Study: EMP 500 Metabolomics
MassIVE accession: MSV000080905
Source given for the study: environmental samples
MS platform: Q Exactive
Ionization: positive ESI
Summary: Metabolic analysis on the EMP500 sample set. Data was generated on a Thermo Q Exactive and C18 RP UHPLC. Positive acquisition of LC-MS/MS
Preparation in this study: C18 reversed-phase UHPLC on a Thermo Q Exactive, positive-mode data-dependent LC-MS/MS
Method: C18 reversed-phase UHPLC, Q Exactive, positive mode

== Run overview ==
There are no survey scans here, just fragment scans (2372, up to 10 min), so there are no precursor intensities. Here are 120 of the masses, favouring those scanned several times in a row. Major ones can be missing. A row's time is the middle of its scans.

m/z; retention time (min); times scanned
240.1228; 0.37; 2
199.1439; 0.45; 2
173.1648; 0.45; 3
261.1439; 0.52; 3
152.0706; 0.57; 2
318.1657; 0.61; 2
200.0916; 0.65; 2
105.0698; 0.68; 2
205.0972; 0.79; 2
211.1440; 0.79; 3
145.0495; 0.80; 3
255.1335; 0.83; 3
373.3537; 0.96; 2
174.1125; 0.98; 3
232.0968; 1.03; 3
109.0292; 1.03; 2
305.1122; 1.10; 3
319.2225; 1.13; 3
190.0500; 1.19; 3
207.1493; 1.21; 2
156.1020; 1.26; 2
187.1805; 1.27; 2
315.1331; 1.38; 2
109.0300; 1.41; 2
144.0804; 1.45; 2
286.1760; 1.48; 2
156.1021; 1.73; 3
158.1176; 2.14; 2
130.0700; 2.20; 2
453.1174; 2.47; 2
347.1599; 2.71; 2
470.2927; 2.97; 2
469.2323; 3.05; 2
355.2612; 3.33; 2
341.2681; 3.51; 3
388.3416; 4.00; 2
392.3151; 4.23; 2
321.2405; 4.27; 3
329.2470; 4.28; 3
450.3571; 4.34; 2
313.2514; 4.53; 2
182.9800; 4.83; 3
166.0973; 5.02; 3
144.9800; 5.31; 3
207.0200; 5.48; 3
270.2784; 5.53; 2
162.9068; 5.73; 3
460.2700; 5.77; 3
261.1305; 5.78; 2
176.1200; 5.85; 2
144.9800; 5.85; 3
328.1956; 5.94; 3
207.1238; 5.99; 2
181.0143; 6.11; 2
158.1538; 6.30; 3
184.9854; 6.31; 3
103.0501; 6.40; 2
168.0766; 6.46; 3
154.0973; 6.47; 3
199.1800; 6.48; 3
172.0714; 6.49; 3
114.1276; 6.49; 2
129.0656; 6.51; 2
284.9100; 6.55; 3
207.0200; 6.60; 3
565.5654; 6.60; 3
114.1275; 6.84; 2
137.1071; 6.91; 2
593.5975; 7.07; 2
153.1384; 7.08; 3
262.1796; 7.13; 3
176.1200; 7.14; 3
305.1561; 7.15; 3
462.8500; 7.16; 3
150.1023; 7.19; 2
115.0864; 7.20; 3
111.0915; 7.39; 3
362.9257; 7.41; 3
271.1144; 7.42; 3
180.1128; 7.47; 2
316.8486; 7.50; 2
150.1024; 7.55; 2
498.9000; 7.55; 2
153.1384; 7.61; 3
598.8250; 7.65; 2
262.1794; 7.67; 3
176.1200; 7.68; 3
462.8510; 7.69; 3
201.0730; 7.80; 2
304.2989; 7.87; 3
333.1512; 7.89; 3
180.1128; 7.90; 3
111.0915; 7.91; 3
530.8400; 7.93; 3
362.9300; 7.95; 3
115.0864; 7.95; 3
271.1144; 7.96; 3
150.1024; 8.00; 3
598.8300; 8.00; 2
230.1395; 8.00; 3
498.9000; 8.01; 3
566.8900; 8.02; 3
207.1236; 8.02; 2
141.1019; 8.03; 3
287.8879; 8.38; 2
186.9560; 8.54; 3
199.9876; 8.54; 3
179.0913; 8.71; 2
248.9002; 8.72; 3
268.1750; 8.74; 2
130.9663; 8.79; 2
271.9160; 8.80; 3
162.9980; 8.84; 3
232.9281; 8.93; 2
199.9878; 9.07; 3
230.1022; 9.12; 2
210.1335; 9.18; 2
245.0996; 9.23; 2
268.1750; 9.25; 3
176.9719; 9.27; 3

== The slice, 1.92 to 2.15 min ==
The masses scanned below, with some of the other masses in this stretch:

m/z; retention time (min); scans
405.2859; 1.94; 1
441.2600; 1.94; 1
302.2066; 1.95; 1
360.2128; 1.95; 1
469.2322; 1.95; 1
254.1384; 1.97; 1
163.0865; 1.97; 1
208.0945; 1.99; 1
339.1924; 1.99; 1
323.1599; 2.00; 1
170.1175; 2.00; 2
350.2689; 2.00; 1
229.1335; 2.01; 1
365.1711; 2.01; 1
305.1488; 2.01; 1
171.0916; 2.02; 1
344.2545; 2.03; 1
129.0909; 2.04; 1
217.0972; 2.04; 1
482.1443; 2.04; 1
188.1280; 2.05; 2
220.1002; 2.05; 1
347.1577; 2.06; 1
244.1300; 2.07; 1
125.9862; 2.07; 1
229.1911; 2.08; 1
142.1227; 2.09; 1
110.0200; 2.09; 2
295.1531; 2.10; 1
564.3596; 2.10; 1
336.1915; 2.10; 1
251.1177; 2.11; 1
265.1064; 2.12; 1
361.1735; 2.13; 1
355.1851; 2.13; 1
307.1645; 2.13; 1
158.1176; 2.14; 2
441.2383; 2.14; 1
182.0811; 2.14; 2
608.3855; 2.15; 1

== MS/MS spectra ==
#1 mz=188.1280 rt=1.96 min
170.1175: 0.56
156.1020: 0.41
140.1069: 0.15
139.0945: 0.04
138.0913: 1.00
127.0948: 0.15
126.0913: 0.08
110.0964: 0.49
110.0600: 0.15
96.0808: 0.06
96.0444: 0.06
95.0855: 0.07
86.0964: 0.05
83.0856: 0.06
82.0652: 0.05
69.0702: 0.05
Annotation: C9H18NO3+; most likely C9H17NO3 as [M+H]+. No structure assigned. Confidence 0.99.
Peaks:
170.1175: C9H16NO2+
156.1020: C8H14NO2+
140.1069: C8H14NO+
138.0913: C8H12NO+
126.0913: C7H12NO+
110.0964: C7H12N+
110.0600: C6H8NO+
96.0808: C6H10N+
96.0444: C5H6NO+
95.0855: C7H11+
86.0964: C5H12N+
83.0856: C6H11+
82.0652: C5H8N+
69.0702: C5H9+

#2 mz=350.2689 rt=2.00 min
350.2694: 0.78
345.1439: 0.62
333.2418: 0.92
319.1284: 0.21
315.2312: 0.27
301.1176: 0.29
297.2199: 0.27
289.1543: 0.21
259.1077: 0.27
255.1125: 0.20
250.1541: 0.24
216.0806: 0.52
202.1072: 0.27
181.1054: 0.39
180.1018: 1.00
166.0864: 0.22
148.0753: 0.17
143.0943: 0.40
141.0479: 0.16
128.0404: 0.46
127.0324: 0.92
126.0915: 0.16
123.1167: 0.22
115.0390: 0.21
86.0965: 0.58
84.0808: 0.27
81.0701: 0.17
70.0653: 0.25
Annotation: Ion formula C21H36NO3+; adduct and structure open. Confidence 0.97.
Peaks:
350.2694: C21H36NO3+ (precursor)
333.2418: C21H33O3+
315.2312: C21H31O2+
297.2199: C21H29O+
180.1018: C10H14NO2+
166.0864: C9H12NO2+
123.1167: C9H15+
115.0390: C5H7O3+
81.0701: C6H9+

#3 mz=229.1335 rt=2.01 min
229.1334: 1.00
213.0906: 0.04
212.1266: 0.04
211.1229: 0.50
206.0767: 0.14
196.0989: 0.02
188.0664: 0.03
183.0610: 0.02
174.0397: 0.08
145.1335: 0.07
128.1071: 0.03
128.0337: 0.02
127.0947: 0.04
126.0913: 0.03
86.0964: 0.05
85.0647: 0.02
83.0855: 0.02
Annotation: C14H17N2O+; most likely C14H16N2O as [M+H]+. No structure assigned. Confidence 0.78.
Peaks:
229.1334: C14H17N2O+ (precursor)
211.1229: C14H15N2+
126.0913: C7H12NO+
86.0964: C5H12N+
85.0647: C5H9O+
83.0855: C6H11+

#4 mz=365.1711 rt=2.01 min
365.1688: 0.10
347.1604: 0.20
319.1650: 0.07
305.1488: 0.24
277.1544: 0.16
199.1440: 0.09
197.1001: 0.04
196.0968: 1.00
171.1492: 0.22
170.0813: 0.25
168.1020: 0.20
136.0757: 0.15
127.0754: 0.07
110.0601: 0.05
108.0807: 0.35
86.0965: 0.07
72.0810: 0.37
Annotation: Tentative composition C18H25N2O6+. Confidence 0.53.
Peaks:
365.1688: C18H25N2O6+ (precursor)
347.1604: C18H23N2O5+
319.1650: C17H23N2O4+
305.1488: C16H21N2O4+
277.1544: C15H21N2O3+
199.1440: C10H19N2O2+
196.0968: C10H14NO3+
171.1492: C9H19N2O+
170.0813: C8H12NO3+
168.1020: C9H14NO2+
136.0757: C8H10NO+
127.0754: C7H11O2+
110.0601: C6H8NO+
108.0807: C7H10N+
86.0965: C5H12N+
72.0810: C4H10N+

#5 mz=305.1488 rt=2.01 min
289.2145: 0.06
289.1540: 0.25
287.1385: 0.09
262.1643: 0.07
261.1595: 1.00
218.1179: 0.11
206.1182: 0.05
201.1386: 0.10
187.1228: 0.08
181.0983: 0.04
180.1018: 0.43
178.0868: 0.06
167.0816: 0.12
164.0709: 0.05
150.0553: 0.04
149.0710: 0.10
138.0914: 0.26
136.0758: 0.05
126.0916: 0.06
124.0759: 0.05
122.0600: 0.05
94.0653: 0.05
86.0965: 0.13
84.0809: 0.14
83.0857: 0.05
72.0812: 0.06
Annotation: Formula candidates: C16H21N2O4+ 0.89. Top candidate: [M+H]+ of C16H20N2O4. Under C16H21N2O4+: fragments: 287.1385 C16H19N2O3+, 261.1595 C15H21N2O2+, 218.1179 C13H16NO2+, 206.1182 C12H16NO2+, 201.1386 C13H17N2+, 187.1228 C12H15N2+, 181.0983 C9H13N2O2+, 180.1018 C10H14NO2+, 178.0868 C10H12NO2+, 167.0816 C8H11N2O2+, 164.0709 C9H10NO2+, 150.0553 C8H8NO2+, 149.0710 C8H9N2O+, 138.0914 C8H12NO+, 136.0758 C8H10NO+, 126.0916 C7H12NO+, 124.0759 C7H10NO+, 122.0600 C7H8NO+, 94.0653 C6H8N+, 86.0965 C5H12N+, 84.0809 C5H10N+, 83.0857 C6H11+, 72.0812 C4H10N+. Losses from the precursor: CO2 to 261.1595.

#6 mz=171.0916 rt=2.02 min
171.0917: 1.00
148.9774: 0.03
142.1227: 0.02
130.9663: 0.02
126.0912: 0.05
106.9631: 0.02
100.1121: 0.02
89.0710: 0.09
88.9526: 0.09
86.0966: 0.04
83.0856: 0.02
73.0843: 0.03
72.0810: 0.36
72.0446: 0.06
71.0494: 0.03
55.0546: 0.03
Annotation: Tentative composition C11H11N2+.

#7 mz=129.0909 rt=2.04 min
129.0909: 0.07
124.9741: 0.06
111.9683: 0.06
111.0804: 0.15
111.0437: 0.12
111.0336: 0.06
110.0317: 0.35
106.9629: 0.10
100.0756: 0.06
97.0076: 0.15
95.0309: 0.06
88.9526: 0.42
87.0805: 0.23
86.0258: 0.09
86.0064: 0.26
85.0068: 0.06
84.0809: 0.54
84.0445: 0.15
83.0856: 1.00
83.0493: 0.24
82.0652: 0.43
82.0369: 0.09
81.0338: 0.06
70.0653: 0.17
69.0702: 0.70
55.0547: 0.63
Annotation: Losses from the precursor: C2H2O to 87.0805, CH2O2 to 83.0856, C2H6O to 83.0493, C2H4O2 to 69.0702. By mass alone: 84.0809 C5H10N+, 84.0445 C4H6NO+, 83.0856 C6H11+, 82.0652 C5H8N+, 70.0653 C4H8N+, 69.0702 C5H9+, 55.0547 C4H7+. Commonly read as 84.0809 (lysine or pipecolate immonium), 70.0653 (proline immonium), though other structures fit.

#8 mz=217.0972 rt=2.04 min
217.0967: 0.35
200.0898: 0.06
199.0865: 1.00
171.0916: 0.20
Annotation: C12H13N2O2+; most likely C12H12N2O2 as [M+H]+. No structure assigned. Confidence 0.91.
Peaks:
217.0967: C12H13N2O2+ (precursor)
199.0865: C12H11N2O+
171.0916: C11H11N2+

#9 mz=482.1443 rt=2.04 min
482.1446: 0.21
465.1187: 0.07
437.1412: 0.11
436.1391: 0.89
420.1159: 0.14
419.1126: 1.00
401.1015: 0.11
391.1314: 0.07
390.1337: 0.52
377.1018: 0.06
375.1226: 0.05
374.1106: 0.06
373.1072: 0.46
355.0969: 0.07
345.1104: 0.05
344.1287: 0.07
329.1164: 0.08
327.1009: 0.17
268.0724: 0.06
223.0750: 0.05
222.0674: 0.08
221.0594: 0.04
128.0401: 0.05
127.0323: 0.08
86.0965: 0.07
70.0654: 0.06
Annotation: Tentative composition C25H24NO9+. Confidence 0.70. Likely class: Carboxylic acids and derivatives.
Peaks:
482.1446: C25H24NO9+ (precursor)
465.1187: C25H21O9+
436.1391: C24H22NO7+
419.1126: C24H19O7+
401.1015: C24H17O6+
390.1337: C23H20NO5+
377.1018: C22H17O6+
375.1226: C23H19O5+
373.1072: C23H17O5+
355.0969: C23H15O4+
345.1104: C22H17O4+
344.1287: C22H18NO3+
329.1164: C22H17O3+
327.1009: C22H15O3+
223.0750: C15H11O2+
221.0594: C15H9O2+
86.0965: C5H12N+
70.0654: C4H8N+

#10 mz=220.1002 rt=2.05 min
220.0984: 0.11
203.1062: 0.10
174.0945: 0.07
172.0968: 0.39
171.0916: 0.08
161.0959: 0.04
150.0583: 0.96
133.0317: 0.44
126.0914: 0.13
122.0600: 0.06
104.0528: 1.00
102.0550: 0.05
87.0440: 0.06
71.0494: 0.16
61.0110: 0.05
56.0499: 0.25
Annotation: [M+H]+ of Met-C4:0 (C9H17NO3S); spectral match. CCCC(=O)NC(CCSC)C(=O)O.
Peaks:
220.0984: C9H18NO3S+ (precursor)
174.0945: C8H16NOS+
172.0968: C8H14NO3+
150.0583: C5H12NO2S+ (piece *NC(CCSC)C(=O)O)
133.0317: C5H9O2S+ (piece *C(CCSC)C(=O)O)
126.0914: C7H12NO+
104.0528: C4H10NS+
102.0550: C4H8NO2+
71.0494: C4H7O+ (piece *C(=O)CCC)
61.0110: C2H5S+
56.0499: C3H6N+

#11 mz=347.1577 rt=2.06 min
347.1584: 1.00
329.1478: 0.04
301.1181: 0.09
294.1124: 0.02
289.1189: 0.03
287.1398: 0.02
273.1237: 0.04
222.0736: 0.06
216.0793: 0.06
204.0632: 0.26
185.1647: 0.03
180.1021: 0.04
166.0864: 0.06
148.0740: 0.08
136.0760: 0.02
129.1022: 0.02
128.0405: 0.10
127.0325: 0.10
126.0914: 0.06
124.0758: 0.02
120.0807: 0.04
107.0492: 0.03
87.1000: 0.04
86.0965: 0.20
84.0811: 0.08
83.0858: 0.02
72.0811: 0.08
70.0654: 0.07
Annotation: Tentative composition C16H24N2NaO5+. This ion alone may not settle the call. Confidence 0.66.
Peaks:
347.1584: C16H24N2NaO5+ (precursor)
329.1478: C16H22N2NaO4+
287.1398: C16H19N2O3+
273.1237: C15H17N2O3+
222.0736: C9H13NNaO4+
204.0632: C9H11NNaO3+
185.1647: C10H21N2O+
180.1021: C10H14NO2+
166.0864: C9H12NO2+
148.0740: C7H11NNaO+
136.0760: C8H10NO+
129.1022: C6H13N2O+
126.0914: C7H12NO+
124.0758: C7H10NO+
120.0807: C8H10N+
107.0492: C7H7O+
86.0965: C5H12N+
84.0811: C5H10N+
83.0858: C6H11+
72.0811: C4H10N+
70.0654: C4H8N+

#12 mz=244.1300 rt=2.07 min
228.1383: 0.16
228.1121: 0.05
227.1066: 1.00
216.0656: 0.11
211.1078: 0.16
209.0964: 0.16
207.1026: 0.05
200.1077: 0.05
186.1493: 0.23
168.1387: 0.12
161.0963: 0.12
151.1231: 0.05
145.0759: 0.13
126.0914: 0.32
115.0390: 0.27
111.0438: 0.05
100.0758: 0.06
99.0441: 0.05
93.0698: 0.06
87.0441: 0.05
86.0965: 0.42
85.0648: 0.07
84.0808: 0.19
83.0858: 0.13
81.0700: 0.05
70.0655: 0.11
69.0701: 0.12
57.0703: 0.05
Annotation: Tentative composition C10H18N3O4+. Possibly formed in the source.

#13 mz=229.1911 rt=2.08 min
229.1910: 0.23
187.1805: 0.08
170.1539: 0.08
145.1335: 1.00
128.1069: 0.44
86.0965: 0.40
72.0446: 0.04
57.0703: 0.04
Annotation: Level 3: related to the [M+H]+ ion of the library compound, CCC(=O)NCCCCCNC(C)=O, with +C2H4 (+28.0313 Da). Likely C12H24N2O2, observed as [M+H]+.
Peaks:
229.1910: C12H25N2O2+ (precursor)
187.1805: C10H23N2O+
170.1539: C10H20NO+
145.1335: C7H17N2O+
128.1069: C7H14NO+
86.0965: C5H12N+
72.0446: C3H6NO+

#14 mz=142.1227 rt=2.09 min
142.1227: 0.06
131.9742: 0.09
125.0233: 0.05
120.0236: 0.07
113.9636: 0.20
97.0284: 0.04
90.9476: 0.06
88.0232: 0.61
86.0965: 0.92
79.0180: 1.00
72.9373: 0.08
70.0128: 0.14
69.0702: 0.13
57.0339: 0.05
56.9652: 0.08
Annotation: Tentative composition C8H16NO+. Some main peaks are unassigned, so the spectrum may be mixed.

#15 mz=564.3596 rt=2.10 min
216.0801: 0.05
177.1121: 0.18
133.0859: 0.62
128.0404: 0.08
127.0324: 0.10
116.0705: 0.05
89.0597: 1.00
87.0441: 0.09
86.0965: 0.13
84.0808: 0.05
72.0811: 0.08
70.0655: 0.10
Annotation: Ion formula C24H54NO13+; adduct and structure open. Confidence 1.00.
Peaks:
216.0801: C16H10N+
177.1121: C8H17O4+
133.0859: C6H13O3+
89.0597: C4H9O2+
87.0441: C4H7O2+

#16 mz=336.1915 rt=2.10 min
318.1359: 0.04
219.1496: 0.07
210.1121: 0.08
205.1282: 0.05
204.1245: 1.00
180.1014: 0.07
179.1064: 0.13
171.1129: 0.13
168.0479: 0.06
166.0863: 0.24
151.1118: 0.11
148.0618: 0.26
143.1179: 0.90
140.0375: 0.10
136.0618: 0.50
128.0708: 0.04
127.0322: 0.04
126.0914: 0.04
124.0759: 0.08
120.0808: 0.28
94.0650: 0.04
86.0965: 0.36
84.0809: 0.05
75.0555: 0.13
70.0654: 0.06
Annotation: C17H26N3O4+; most likely C17H25N3O4 as [M+H]+. No structure assigned. Confidence 0.94.
Peaks:
219.1496: C13H19N2O+
210.1121: C11H16NO3+
204.1245: C12H16N2O+•
180.1014: C10H14NO2+
179.1064: C11H15O2+
171.1129: C8H15N2O2+
166.0863: C9H12NO2+
151.1118: C10H15O+
143.1179: C7H15N2O+
128.0708: C6H10NO2+
126.0914: C7H12NO+
124.0759: C7H10NO+
120.0808: C8H10N+
94.0650: C6H8N+
86.0965: C5H12N+
84.0809: C5H10N+
75.0555: C2H7N2O+
70.0654: C4H8N+
Possible structures for C17H25N3O4 [M+H]+ (probability):
Gly-Leu-Phe, CC(C)CC(NC(=O)CN)C(=O)NC(Cc1ccccc1)C(=O)O, p=0.13
Ile-Gly-Phe, CCC(C)C(N)C(=O)NCC(=O)NC(Cc1ccccc1)C(=O)O, p=0.09
Leu-Gly-Phe, CC(C)CC(N)C(=O)NCC(=O)NC(Cc1ccccc1)C(=O)O, p=0.08
other, p=0.70

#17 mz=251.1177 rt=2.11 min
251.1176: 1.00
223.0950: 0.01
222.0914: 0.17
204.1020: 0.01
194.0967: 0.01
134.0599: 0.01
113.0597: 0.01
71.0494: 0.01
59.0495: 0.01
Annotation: Ion formula C16H15N2O+; adduct and structure open. Confidence 0.92.
Peaks:
251.1176: C16H15N2O+ (precursor)
222.0914: C15H12NO+
194.0967: C14H12N+
134.0599: C8H8NO+
71.0494: C4H7O+
59.0495: C3H7O+
Possible structures for C16H14N2O [M+H]+ (probability):
CN1C(=O)CN=C(c2ccccc2)c2ccccc21, p=0.05
6-methyl-5,12b-dihydroisoindolo[1,2-a]phthalazin-8-one, CN1Cc2ccccc2C2c3ccccc3C(=O)N21, p=0.04
OC1=Nc2ccccc2C12CNCc1ccccc12 (in silico), p=0.03
O=C1c2ccccc2C2c3ccccc3NCCN12, p=0.03
other, p=0.85

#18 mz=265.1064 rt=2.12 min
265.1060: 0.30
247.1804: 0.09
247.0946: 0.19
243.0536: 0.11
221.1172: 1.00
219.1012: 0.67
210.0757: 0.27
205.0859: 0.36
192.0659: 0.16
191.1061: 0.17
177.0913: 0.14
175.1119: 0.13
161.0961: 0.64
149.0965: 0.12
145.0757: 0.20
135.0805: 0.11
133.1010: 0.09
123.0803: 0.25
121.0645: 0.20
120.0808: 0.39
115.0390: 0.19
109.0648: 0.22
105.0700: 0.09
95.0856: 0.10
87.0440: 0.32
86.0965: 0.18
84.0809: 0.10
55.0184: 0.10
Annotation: Level 4: C14H17O5+.
Peaks:
265.1060: C14H17O5+ (precursor)
221.1172: C13H17O3+
219.1012: C13H15O3+
205.0859: C12H13O3+
191.1061: C12H15O2+
177.0913: C11H13O2+
175.1119: C12H15O+
161.0961: C11H13O+
149.0965: C10H13O+
135.0805: C9H11O+
133.1010: C10H13+
123.0803: C8H11O+
121.0645: C8H9O+
115.0390: C5H7O3+
109.0648: C7H9O+
105.0700: C8H9+
95.0856: C7H11+
87.0440: C4H7O2+
55.0184: C3H3O+

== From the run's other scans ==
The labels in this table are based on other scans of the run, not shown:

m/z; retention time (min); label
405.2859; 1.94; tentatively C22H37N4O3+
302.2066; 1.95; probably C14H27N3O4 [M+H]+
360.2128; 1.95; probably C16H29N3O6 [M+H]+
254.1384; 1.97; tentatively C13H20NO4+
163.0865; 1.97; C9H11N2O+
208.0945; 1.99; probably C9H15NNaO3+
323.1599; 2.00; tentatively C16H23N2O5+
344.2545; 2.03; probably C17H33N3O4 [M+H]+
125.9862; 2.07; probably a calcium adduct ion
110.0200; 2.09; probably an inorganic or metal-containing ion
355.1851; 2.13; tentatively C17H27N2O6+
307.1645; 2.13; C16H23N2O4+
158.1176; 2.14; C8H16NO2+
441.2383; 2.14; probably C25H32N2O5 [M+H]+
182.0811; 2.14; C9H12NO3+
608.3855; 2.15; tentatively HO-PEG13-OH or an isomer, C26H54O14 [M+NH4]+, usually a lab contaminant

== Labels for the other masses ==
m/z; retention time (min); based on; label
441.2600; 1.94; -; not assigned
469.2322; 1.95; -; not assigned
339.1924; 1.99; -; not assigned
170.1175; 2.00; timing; probably [M+H-H2O]+ of the molecule that gives 188.1280 (C9H17NO3)
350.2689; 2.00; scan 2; C21H36NO3+
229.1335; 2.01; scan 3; probably C14H16N2O [M+H]+
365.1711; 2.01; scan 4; tentatively C18H25N2O6+
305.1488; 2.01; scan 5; not assigned
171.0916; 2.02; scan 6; tentatively C11H11N2+
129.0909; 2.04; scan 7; not assigned
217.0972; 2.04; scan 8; probably C12H12N2O2 [M+H]+
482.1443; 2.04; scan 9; tentatively C25H24NO9+
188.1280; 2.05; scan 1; probably C9H17NO3 [M+H]+
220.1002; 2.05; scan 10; putatively Met-C4:0, C9H17NO3S [M+H]+
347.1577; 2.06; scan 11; tentatively C16H24N2NaO5+
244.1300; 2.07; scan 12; tentatively C10H18N3O4+
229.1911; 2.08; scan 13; probably C12H24N2O2 [M+H]+
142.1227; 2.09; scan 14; tentatively C8H16NO+ (the spectrum may be mixed)
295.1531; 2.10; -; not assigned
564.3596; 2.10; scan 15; C24H54NO13+
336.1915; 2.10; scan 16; probably C17H25N3O4 [M+H]+
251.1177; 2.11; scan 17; C16H15N2O+
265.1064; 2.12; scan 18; C14H17O5+
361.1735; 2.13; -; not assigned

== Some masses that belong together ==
- At 2.05 min, 2 masses probably come from one molecule, C9H17NO3: 188.1280 [M+H]+ and 170.1175 [M+H-H2O]+.